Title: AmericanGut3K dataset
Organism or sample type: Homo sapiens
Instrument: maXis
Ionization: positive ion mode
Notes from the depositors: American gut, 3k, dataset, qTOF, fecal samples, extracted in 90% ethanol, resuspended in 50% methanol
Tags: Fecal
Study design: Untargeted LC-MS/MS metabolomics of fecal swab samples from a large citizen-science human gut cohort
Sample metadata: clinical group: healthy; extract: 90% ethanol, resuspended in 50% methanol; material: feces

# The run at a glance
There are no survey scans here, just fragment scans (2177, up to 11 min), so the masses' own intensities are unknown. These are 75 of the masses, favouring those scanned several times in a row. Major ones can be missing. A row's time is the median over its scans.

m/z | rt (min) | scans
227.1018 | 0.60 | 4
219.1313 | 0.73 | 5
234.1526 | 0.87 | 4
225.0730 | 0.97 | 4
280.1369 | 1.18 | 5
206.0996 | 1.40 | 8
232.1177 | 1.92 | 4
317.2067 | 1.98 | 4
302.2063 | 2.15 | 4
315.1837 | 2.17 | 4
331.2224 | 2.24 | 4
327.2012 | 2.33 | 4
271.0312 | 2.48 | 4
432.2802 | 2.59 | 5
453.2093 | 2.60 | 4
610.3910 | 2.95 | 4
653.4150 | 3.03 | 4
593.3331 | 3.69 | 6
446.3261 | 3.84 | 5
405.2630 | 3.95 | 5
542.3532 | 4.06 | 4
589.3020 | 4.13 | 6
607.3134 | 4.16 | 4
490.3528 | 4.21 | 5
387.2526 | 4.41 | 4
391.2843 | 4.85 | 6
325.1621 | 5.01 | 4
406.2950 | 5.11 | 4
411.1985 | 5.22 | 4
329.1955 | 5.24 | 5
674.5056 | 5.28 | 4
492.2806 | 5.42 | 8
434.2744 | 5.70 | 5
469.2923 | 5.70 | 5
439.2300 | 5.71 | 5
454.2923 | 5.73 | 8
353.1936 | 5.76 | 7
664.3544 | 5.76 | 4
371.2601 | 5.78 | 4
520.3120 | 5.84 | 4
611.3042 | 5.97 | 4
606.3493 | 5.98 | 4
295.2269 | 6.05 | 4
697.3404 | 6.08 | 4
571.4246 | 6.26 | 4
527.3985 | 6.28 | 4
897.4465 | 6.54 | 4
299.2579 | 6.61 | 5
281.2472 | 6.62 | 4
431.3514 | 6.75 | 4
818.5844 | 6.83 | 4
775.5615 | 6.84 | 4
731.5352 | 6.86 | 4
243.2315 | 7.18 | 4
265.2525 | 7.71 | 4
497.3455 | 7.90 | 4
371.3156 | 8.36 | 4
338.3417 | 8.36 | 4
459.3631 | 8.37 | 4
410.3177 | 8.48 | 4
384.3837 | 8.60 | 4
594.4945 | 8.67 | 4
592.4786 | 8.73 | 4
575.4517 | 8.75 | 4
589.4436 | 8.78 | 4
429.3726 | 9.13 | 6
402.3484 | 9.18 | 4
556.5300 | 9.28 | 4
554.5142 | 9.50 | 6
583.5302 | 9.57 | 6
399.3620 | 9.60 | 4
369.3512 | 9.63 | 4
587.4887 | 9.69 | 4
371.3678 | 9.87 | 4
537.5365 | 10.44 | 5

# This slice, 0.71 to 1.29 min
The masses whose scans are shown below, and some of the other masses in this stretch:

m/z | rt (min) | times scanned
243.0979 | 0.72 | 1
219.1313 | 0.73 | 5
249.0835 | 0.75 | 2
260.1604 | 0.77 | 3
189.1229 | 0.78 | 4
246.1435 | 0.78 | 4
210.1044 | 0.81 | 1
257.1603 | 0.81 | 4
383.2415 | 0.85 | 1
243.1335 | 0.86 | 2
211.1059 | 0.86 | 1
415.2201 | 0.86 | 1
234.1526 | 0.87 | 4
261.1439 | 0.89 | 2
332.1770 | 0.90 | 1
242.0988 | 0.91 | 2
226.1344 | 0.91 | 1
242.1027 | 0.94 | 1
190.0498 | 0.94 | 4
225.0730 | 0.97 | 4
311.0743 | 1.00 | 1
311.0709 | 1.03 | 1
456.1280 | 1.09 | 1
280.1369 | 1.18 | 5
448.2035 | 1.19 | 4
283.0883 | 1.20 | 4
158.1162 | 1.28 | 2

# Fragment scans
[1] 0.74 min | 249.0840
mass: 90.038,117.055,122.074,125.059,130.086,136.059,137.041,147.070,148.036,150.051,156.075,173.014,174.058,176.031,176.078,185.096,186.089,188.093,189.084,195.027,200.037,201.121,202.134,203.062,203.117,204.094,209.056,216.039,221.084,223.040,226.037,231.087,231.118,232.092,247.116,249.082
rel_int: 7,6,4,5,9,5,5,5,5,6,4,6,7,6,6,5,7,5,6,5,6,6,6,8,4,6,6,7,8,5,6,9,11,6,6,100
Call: Ion formula C10H14N2NaO4+; adduct and structure open. This ion alone may not settle the call.

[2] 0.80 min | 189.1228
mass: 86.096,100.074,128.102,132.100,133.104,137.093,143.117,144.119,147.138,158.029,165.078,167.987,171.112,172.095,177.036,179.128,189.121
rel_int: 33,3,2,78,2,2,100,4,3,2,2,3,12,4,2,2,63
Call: Ion formula C8H17N2O3+; adduct and structure open. (p = 1.00). Likely class: Carboxylic acids and derivatives.
Peak assignments:
  86.096 C5H12N+
  132.100 C6H14NO2+
  143.117 C7H15N2O+
  171.112 C8H15N2O2+
  189.121 precursor

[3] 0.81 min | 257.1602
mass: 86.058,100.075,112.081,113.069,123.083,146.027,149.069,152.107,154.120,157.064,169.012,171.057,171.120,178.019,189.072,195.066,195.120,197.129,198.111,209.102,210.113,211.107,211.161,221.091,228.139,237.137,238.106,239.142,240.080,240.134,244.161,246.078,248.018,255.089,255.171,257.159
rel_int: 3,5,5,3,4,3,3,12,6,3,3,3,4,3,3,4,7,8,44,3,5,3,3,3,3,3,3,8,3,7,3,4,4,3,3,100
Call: Losses from the precursor: NH3 to 240.134. Candidate ion formulas, none certain: C11H21N4O3+ 0.53. Top candidate: [M+H]+ of C11H20N4O3. Under C11H21N4O3+: assigned ions: 240.134 C11H18N3O3+, 211.107 C10H15N2O3+, 209.102 C9H13N4O2+, 198.111 C10H16NO3+, 152.107 C9H14NO+, 100.075 C5H10NO+.

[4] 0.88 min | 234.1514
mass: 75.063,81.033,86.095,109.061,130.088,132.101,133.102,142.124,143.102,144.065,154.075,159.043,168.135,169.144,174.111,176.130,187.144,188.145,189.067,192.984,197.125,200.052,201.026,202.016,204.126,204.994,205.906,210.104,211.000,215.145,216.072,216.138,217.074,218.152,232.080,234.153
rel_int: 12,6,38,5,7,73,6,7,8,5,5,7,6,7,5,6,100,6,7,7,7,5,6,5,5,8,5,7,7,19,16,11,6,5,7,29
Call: Fragments with one fitting formula: 86.095 C5H12N+. Possible markers: 86.095 (leucine or isoleucine immonium).

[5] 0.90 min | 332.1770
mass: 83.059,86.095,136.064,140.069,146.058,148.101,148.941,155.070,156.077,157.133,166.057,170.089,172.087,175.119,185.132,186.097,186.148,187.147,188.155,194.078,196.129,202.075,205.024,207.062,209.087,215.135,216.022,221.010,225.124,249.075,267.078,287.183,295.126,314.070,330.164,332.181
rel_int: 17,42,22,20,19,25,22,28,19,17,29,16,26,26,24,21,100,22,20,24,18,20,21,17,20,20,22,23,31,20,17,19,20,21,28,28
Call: Fragments with one fitting formula: 86.095 C5H12N+. Possible markers: 86.095 (leucine or isoleucine immonium).

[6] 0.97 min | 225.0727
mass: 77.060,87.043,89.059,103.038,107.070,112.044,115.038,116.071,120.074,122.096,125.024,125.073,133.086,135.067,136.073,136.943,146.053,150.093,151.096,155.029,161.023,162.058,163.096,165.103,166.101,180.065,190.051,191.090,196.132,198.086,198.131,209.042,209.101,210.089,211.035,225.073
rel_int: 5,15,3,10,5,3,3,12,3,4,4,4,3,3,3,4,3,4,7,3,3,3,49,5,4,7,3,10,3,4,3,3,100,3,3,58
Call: Tentative composition C9H14NaO5+. This ion alone may not settle the call. Some main peaks are unassigned, so the spectrum may be mixed.

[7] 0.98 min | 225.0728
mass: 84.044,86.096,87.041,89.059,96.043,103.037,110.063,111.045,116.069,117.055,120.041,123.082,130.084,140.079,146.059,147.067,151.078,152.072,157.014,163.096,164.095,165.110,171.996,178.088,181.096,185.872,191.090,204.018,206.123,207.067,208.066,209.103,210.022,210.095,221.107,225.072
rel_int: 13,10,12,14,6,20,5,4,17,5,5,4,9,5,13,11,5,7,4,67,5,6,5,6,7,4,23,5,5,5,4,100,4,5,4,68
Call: Ion formula C9H14NaO5+; adduct and structure open. This ion alone may not settle the call. Some main peaks are unassigned, so the spectrum may be mixed.

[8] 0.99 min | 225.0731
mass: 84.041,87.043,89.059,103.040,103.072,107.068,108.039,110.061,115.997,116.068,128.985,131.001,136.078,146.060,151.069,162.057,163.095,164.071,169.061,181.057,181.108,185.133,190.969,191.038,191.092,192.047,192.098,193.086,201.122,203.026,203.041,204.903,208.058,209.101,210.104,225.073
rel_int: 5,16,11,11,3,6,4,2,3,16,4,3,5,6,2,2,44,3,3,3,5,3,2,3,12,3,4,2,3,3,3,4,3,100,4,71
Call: Tentative composition C9H14NaO5+. This ion alone may not settle the call. Some main peaks are unassigned, so the spectrum may be mixed.

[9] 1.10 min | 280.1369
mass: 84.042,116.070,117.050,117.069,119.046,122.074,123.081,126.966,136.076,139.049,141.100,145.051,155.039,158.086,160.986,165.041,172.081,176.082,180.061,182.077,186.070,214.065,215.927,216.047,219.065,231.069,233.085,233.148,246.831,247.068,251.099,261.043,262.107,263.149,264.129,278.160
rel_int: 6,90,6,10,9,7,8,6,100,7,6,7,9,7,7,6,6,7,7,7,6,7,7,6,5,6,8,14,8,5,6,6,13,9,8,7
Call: Fragments with one fitting formula: 139.049 C6H7N2O2+, 136.076 C8H10NO+, 123.081 C8H11O+, 117.069 C9H9+, 116.070 C5H10NO2+. Possible markers: 136.076 (tyrosine immonium). Candidate ion formulas, none certain: C15H22NO2S+ 0.21.

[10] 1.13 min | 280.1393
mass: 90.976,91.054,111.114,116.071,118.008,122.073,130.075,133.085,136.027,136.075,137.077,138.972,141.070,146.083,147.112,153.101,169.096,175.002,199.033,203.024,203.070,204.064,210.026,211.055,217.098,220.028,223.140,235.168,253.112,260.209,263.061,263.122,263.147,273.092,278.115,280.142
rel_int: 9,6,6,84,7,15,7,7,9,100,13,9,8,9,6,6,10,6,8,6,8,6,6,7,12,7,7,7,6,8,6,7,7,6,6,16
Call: Tentative composition C11H22NO7+. This scan alone may not settle the call. (p = 0.77).
Peak assignments:
  91.054 C7H7+
  116.071 C5H10NO2+
  122.073 C8H10O+•
  133.085 C6H13O3+
  136.075 C8H10NO+

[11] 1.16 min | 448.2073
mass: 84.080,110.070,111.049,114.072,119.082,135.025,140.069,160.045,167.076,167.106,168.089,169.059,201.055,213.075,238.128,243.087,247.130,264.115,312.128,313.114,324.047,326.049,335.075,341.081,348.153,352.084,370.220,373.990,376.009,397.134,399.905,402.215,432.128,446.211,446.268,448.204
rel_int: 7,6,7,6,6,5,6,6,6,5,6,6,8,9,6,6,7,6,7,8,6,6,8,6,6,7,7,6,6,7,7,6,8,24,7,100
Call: Fragments with one fitting formula: 169.059 C7H9N2O3+, 110.070 C5H8N3+, 84.080 C5H10N+. Possible markers: 110.070 (histidine immonium), 84.080 (lysine or pipecolate immonium).

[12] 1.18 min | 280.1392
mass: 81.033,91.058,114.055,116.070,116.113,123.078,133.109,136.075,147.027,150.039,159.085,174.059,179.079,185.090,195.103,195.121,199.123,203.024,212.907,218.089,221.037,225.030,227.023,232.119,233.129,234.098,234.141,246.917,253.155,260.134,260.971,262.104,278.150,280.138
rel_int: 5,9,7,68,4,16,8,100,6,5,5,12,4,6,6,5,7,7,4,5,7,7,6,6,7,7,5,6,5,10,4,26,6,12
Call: Tentative composition C11H22NO7+. This scan alone may not settle the call. (p = 0.80).
Peak assignments:
  81.033 C5H5O+
  114.055 C5H8NO2+
  116.070 C5H10NO2+
  136.075 C8H10NO+
  150.039 C4H8NO5+
  195.121 C8H19O5+
  280.138 precursor

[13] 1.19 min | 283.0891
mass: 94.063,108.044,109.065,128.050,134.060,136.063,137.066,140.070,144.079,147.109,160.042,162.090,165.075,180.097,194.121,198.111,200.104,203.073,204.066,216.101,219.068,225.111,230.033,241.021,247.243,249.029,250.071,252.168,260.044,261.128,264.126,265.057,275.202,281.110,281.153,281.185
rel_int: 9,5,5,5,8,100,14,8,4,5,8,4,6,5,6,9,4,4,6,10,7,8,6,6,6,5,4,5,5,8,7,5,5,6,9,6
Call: Fragments with one fitting formula: 108.044 C6H6NO+.

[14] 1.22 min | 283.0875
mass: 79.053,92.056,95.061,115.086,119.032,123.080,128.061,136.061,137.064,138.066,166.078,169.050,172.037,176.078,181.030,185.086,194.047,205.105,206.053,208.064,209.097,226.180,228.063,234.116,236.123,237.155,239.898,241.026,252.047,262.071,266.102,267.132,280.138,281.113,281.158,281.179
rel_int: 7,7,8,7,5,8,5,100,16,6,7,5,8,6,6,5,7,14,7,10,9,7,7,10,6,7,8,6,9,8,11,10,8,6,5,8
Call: Fragments with one fitting formula: 115.086 C5H11N2O+, 95.061 C5H7N2+, 79.053 C6H7+.

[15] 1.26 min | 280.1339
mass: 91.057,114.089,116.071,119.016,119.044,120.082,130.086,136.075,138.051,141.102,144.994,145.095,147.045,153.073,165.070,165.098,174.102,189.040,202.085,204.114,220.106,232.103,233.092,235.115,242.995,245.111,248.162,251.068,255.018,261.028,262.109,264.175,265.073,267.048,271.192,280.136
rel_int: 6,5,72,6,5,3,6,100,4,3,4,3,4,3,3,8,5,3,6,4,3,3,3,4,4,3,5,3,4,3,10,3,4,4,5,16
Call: Tentative composition C18H18NO2+. This scan alone may not settle the call. (p = 0.69).
Peak assignments:
  116.071 C5H10NO2+
  130.086 C6H12NO2+
  136.075 C8H10NO+
  202.085 C12H12NO2+

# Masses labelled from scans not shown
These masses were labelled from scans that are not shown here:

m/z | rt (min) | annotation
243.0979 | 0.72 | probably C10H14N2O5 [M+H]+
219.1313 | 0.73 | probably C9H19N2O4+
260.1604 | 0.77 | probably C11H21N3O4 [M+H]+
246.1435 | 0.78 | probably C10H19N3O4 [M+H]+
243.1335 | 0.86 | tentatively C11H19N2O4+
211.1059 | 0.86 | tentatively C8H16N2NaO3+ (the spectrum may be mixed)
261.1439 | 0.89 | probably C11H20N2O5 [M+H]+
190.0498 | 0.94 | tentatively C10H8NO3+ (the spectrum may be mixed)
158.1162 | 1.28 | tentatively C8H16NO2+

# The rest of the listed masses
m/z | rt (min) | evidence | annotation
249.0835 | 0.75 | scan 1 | probably C10H14N2NaO4+
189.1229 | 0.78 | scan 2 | C8H17N2O3+
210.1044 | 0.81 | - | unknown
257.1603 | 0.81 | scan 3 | unknown
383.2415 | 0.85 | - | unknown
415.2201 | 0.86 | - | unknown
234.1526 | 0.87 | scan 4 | unknown
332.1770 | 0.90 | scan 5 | unknown
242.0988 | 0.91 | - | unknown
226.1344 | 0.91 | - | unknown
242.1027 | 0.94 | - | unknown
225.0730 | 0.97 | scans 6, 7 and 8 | tentatively C9H14NaO5+ (the spectrum may be mixed)
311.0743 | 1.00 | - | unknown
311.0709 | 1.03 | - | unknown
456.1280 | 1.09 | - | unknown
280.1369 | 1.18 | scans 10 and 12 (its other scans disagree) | tentatively C11H22NO7+
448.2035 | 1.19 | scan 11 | unknown
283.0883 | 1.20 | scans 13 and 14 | unknown